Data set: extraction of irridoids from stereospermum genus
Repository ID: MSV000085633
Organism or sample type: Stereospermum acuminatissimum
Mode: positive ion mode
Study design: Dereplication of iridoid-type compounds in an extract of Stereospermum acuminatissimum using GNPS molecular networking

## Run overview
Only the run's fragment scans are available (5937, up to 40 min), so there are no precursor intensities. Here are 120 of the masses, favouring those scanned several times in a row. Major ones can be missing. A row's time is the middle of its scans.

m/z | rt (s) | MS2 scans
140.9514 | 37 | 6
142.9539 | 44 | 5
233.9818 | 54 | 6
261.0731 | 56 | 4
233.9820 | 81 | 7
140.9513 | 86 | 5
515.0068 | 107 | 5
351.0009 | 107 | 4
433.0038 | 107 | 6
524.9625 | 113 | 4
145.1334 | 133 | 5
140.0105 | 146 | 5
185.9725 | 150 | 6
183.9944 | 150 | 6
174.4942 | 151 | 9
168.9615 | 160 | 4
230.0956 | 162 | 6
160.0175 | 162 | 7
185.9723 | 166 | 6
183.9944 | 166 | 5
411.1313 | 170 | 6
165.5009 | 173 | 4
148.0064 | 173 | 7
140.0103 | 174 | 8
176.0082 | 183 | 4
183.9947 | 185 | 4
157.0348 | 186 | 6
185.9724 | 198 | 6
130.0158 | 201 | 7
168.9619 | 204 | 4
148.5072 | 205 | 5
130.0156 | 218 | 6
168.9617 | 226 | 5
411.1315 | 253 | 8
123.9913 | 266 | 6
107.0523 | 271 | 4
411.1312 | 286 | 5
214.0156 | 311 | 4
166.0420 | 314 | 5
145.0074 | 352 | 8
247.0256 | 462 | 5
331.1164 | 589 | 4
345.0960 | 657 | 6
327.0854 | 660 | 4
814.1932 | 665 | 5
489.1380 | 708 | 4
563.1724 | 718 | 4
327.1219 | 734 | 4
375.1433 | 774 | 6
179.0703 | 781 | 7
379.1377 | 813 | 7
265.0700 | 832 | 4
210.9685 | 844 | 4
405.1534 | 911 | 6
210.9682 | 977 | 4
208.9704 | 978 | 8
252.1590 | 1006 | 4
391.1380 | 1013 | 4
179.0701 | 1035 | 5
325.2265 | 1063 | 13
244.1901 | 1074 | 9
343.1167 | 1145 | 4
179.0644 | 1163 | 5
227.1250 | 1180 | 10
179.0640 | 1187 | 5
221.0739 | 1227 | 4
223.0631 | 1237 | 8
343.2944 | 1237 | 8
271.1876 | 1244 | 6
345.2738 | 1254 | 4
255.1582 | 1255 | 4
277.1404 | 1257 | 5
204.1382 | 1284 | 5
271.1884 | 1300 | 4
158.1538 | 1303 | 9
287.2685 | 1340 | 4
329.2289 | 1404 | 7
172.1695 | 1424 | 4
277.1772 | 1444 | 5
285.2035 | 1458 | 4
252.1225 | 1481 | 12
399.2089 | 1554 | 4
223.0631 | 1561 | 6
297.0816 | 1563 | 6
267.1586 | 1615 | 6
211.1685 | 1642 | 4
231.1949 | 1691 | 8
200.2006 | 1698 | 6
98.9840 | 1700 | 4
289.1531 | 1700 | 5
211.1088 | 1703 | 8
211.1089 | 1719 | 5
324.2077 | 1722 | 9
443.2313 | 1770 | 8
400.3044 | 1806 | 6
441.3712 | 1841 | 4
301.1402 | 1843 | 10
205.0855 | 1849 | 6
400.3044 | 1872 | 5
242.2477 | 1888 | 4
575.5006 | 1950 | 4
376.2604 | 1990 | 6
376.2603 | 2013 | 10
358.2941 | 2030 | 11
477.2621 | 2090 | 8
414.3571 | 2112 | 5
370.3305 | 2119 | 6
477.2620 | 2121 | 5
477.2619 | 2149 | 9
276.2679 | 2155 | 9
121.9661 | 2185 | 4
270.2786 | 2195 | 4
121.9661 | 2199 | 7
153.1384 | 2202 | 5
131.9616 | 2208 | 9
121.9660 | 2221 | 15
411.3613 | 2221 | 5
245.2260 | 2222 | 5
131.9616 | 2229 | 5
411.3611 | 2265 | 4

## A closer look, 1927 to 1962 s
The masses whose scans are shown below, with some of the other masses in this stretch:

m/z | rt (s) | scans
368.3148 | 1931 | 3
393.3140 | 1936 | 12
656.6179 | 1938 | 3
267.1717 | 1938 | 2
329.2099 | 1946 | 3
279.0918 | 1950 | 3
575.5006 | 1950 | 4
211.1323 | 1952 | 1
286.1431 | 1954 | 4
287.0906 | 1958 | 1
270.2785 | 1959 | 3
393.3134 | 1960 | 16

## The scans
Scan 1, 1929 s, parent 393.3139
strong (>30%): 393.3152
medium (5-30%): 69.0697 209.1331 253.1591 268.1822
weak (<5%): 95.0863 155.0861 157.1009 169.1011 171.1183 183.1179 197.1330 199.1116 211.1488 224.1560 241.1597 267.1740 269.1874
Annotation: Likely formula C28H40O ([M+H]+, ion C28H41O+). Estimated probability 0.74.
Candidates for C28H40O [M+H]+, with the chance of each: Ergosta-4,6,8(14),22-tetraen-3-one, CC(C)C(C)C=CC(C)C1CCC2=C3C=CC4=CC(=O)CCC4(C)C3CCC21C (0.23); other (0.77)
Assigned peaks: 69.0697 C5H9+; 95.0863 C7H11+; 155.0861 C12H11+; 157.1009 C12H13+; 169.1011 C13H13+; 197.1330 C15H17+; 199.1116 C14H15O+; 209.1331 C16H17+; 211.1488 C16H19+; 224.1560 C17H20+•; 241.1597 C17H21O+; 253.1591 C18H21O+; 267.1740 C19H23O+; 268.1822 C19H24O+•; 393.3152 C28H41O+ (precursor)

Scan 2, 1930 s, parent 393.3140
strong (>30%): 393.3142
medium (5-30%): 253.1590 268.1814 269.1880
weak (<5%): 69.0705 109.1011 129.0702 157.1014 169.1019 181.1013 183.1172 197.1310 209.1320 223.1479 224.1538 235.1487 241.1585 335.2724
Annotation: Best ion formula, uncertain: C28H41O+. A better scan would help confirm this. Estimated probability 0.89.
Candidates for C28H40O [M+H]+, with the chance of each: Ergosta-4,6,8(14),22-tetraen-3-one, CC(C)C(C)C=CC(C)C1CCC2=C3C=CC4=CC(=O)CCC4(C)C3CCC21C (0.33); other (0.67)
Assigned peaks: 69.0705 C5H9+; 109.1011 C8H13+; 129.0702 C10H9+; 157.1014 C12H13+; 169.1019 C13H13+; 181.1013 C14H13+; 183.1172 C14H15+; 209.1320 C16H17+; 223.1479 C17H19+; 235.1487 C18H19+; 241.1585 C17H21O+; 253.1590 C18H21O+; 268.1814 C19H24O+•; 335.2724 C25H35+; 393.3142 C28H41O+ (precursor)

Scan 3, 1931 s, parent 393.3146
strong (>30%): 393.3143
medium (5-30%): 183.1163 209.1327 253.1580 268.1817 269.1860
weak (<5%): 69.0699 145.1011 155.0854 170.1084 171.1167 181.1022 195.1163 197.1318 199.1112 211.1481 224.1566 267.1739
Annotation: Likely formula C28H40O ([M+H]+, ion C28H41O+). Estimated probability 0.73.
Candidates for C28H40O [M+H]+, with the chance of each: Ergosta-4,6,8(14),22-tetraen-3-one, CC(C)C(C)C=CC(C)C1CCC2=C3C=CC4=CC(=O)CCC4(C)C3CCC21C (0.23); other (0.77)
Assigned peaks: 69.0699 C5H9+; 145.1011 C11H13+; 155.0854 C12H11+; 171.1167 C13H15+; 181.1022 C14H13+; 183.1163 C14H15+; 195.1163 C15H15+; 197.1318 C15H17+; 199.1112 C14H15O+; 209.1327 C16H17+; 211.1481 C16H19+; 253.1580 C18H21O+; 267.1739 C19H23O+; 268.1817 C19H24O+•; 393.3143 C28H41O+ (precursor)

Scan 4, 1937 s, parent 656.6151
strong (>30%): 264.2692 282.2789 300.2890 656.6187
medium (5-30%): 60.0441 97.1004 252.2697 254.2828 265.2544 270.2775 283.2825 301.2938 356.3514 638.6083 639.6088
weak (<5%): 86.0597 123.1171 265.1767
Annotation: Likely formula C40H81NO5 ([M+H]+, ion C40H82NO5+). Estimated probability 0.97. Likely class: Sphingolipids.
Assigned peaks: 60.0441 C2H6NO+; 86.0597 C4H8NO+; 97.1004 C7H13+; 123.1171 C9H15+; 264.2692 C18H34N+; 282.2789 C18H36NO+; 300.2890 C18H38NO2+; 356.3514 C22H46NO2+; 638.6083 C40H80NO4+; 656.6187 C40H82NO5+ (precursor)

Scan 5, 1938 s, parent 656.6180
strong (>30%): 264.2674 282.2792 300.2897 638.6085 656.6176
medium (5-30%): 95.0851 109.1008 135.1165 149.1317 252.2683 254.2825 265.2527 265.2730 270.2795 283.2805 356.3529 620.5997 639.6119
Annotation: Likely formula C40H81NO5 ([M+H]+, ion C40H82NO5+). Estimated probability 0.97. Likely class: Sphingolipids.
Assigned peaks: 95.0851 C7H11+; 109.1008 C8H13+; 135.1165 C10H15+; 149.1317 C11H17+; 252.2683 C17H34N+; 265.2527 C18H33O+; 270.2795 C17H36NO+; 282.2792 C18H36NO+; 300.2897 C18H38NO2+; 356.3529 C22H46NO2+; 620.5997 C40H78NO3+; 638.6085 C40H80NO4+; 656.6176 C40H82NO5+ (precursor)

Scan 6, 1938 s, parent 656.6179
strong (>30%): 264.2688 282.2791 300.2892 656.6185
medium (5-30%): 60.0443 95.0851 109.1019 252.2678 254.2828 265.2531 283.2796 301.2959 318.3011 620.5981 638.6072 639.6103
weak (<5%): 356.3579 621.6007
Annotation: Likely formula C40H81NO5 ([M+H]+, ion C40H82NO5+). Estimated probability 0.98. Likely class: Sphingolipids.
Assigned peaks: 60.0443 C2H6NO+; 95.0851 C7H11+; 109.1019 C8H13+; 252.2678 C17H34N+; 264.2688 C18H34N+; 265.2531 C18H33O+; 282.2791 C18H36NO+; 300.2892 C18H38NO2+; 318.3011 C18H40NO3+; 620.5981 C40H78NO3+; 638.6072 C40H80NO4+; 656.6185 C40H82NO5+ (precursor)

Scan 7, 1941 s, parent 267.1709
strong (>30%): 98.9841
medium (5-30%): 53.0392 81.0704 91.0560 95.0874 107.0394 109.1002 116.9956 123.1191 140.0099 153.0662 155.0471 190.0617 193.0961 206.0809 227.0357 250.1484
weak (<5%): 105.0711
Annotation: [M+H]+ of C12H27O4P; best candidate, uncertain: Tributyl phosphate, CCCCOP(=O)(OCCCC)OCCCC. Estimated probability 0.56. Likely class: Organic phosphoric acids and derivatives.
Candidates for C12H27O4P [M+H]+, with the chance of each: Tributyl phosphate, CCCCOP(=O)(OCCCC)OCCCC (0.56); Triisobutyl phosphate, CC(C)COP(=O)(OCC(C)C)OCC(C)C (0.04); other (0.40)
Assigned peaks: 53.0392 C4H5+; 81.0704 C6H9+; 98.9841 H4O4P+; 155.0471 C4H12O4P+

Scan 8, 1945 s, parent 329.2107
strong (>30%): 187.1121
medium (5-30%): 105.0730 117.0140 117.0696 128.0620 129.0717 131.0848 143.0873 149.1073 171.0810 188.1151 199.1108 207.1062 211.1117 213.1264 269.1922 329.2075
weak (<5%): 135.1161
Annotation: Likely formula C21H28O3 ([M+H]+, ion C21H29O3+). Estimated probability 0.91. Likely class: Prenol lipids.
Candidates for C21H28O3 [M+H]+, with the chance of each: methyl 7-oxodehydroabietate, COC(=O)C1(C)CCCC2(C)c3ccc(C(C)C)cc3C(=O)CC12 (0.54); Cc1c(C(C)C)ccc2c1C(=O)CC1C(C)(C(=O)O)CCCC21C (0.04); other (0.42)
Assigned peaks: 117.0696 C9H9+; 131.0848 C10H11+; 135.1161 C10H15+; 171.0810 C12H11O+; 187.1121 C13H15O+; 199.1108 C14H15O+; 211.1117 C15H15O+; 329.2075 C21H29O3+ (precursor)

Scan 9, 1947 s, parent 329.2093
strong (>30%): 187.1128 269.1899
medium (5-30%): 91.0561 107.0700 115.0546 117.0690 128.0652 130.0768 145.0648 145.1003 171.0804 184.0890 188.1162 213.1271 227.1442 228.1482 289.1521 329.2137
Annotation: Neutral losses: C2H4O2 to 269.1899. Small ions: 115.0546 C9H7+, 107.0700 C4H11O3+. No confident formula. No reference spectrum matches.

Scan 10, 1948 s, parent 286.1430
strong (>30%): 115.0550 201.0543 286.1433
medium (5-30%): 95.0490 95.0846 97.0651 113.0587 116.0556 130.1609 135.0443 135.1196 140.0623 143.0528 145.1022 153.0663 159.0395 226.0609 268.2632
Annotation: The ion is C17H20NO3+. Estimated probability 1.00. Likely class: Benzodioxoles.
Assigned peaks: 95.0490 C6H7O+; 95.0846 C7H11+; 97.0651 C6H9O+; 115.0550 C9H7+; 135.0443 C8H7O2+; 201.0543 C12H9O3+; 286.1433 C17H20NO3+ (precursor)

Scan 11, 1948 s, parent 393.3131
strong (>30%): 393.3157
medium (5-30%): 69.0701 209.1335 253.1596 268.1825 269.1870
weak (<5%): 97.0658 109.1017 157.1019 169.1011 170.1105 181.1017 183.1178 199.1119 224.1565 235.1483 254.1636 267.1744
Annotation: Likely formula C28H40O ([M+H]+, ion C28H41O+). Estimated probability 0.74.
Candidates for C28H40O [M+H]+, with the chance of each: Ergosta-4,6,8(14),22-tetraen-3-one, CC(C)C(C)C=CC(C)C1CCC2=C3C=CC4=CC(=O)CCC4(C)C3CCC21C (0.24); other (0.76)
Assigned peaks: 69.0701 C5H9+; 109.1017 C8H13+; 157.1019 C12H13+; 169.1011 C13H13+; 181.1017 C14H13+; 183.1178 C14H15+; 199.1119 C14H15O+; 209.1335 C16H17+; 224.1565 C17H20+•; 235.1483 C18H19+; 253.1596 C18H21O+; 267.1744 C19H23O+; 268.1825 C19H24O+•; 393.3157 C28H41O+ (precursor)

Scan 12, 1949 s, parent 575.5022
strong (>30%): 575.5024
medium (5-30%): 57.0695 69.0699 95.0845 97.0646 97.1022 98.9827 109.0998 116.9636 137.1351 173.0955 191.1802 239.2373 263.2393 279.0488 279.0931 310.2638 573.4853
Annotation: Best ion formula, uncertain: C37H67O4+.

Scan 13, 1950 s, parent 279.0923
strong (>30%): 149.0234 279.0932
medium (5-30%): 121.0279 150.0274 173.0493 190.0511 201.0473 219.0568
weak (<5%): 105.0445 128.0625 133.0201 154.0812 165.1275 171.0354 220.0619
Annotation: The ion is C18H16OP+. Some main peaks are unassigned, so the spectrum may be mixed.

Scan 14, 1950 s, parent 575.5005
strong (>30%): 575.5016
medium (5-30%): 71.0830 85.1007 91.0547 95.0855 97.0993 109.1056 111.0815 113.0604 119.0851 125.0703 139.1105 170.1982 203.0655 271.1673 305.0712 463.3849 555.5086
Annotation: Best ion formula, uncertain: C37H67O4+. A better scan would help confirm this.

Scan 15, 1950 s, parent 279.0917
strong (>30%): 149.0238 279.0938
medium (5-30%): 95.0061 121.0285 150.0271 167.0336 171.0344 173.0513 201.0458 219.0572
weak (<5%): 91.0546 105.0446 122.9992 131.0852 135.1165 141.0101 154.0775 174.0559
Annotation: The ion is C18H16OP+. A better scan would help confirm this. Some main peaks are unassigned, so the spectrum may be mixed.

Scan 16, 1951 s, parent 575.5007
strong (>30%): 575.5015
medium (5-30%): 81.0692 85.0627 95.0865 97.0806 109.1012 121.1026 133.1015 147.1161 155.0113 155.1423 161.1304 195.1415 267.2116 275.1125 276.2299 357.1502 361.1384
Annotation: Best ion formula, uncertain: C37H67O4+. A better scan would help confirm this.

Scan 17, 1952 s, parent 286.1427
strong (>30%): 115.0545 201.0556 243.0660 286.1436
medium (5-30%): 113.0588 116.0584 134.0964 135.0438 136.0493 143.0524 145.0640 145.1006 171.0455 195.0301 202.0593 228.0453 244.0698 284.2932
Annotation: The ion is C17H20NO3+. Estimated probability 1.00. Likely class: Benzodioxoles.
Assigned peaks: 113.0588 C6H9O2+; 115.0545 C9H7+; 134.0964 C9H12N+; 135.0438 C8H7O2+; 145.0640 C10H9O+; 145.1006 C11H13+; 201.0556 C12H9O3+; 286.1436 C17H20NO3+ (precursor)

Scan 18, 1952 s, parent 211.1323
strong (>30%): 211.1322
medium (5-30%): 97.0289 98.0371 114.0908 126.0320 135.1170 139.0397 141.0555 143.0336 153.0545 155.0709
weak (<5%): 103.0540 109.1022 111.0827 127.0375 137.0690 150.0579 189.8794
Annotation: The ion is C12H19O3+. Estimated probability 0.95.
Assigned peaks: 97.0289 C5H5O2+; 103.0540 C8H7+; 109.1022 C8H13+; 126.0320 C6H6O3+•; 135.1170 C10H15+; 139.0397 C7H7O3+; 141.0555 C7H9O3+; 153.0545 C8H9O3+; 155.0709 C8H11O3+; 211.1322 C12H19O3+ (precursor)

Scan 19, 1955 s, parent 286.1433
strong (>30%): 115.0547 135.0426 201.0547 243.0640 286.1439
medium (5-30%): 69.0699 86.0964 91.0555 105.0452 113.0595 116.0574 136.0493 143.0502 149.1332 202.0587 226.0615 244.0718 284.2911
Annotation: [M+H]+ of C17H19NO3; best candidate, uncertain: Piperine, O=C(C=CC=Cc1ccc2c(c1)OCO2)N1CCCCC1.

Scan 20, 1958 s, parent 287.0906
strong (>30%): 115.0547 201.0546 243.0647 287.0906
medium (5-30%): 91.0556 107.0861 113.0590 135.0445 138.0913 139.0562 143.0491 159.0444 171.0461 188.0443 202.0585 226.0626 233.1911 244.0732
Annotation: Best ion formula, uncertain: C16H15O5+. Estimated probability 0.88.
Assigned peaks: 107.0861 C8H11+; 113.0590 C6H9O2+; 115.0547 C9H7+; 135.0445 C8H7O2+; 143.0491 C10H7O+; 159.0444 C10H7O2+; 201.0546 C12H9O3+; 226.0626 C14H10O3+•; 243.0647 C14H11O4+; 244.0732 C14H12O4+•; 287.0906 C16H15O5+ (precursor)

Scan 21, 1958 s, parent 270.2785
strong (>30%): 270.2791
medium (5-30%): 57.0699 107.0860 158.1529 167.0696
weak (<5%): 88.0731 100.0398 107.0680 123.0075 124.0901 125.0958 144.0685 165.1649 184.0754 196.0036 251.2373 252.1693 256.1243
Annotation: Small ions: 57.0699 C4H9+. No confident formula. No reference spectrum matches.

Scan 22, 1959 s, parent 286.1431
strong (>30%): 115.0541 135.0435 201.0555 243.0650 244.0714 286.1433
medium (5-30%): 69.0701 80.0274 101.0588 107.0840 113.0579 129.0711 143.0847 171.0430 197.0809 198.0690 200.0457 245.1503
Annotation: The ion is C17H20NO3+.

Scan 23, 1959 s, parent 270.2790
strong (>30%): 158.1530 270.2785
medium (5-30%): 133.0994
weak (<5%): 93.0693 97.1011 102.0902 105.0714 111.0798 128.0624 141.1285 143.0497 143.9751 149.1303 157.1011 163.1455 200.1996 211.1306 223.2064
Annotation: Small ions: 97.1011 C7H13+. No confident formula. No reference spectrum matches.

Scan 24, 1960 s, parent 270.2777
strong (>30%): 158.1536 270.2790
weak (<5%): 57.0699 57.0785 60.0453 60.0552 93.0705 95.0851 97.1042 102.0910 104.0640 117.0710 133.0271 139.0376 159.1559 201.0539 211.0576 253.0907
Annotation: Best ion formula, uncertain: C17H36NO+. Estimated probability 0.66.
Assigned peaks: 57.0699 C4H9+; 60.0453 C2H6NO+; 93.0705 C7H9+; 95.0851 C7H11+; 102.0910 C5H12NO+; 158.1536 C9H20NO+; 270.2790 C17H36NO+ (precursor)

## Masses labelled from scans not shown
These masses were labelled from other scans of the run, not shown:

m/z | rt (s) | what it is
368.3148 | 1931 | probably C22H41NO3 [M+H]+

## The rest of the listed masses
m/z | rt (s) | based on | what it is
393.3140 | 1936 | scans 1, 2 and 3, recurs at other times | probably C28H40O [M+H]+ (perhaps background, or a peak's tail)
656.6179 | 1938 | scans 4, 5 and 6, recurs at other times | probably C40H81NO5 [M+H]+ (perhaps background, or a peak's tail)
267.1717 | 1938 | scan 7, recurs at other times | tentatively Tributyl phosphate, C12H27O4P [M+H]+, usually a lab contaminant (perhaps background, or a peak's tail)
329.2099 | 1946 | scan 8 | probably C21H28O3 [M+H]+
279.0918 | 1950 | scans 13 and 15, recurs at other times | probably C18H16OP+ (the spectrum may be mixed) (perhaps background, or a peak's tail)
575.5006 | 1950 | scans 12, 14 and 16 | tentatively C37H67O4+
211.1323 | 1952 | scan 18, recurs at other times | C12H19O3+ (perhaps background, or a peak's tail)
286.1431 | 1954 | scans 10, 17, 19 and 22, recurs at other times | tentatively Piperine, C17H19NO3 [M+H]+ (perhaps background, or a peak's tail)
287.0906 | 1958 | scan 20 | tentatively C16H15O5+
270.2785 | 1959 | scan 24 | tentatively C17H36NO+
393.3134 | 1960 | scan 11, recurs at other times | probably C28H40O [M+H]+ (perhaps background, or a peak's tail)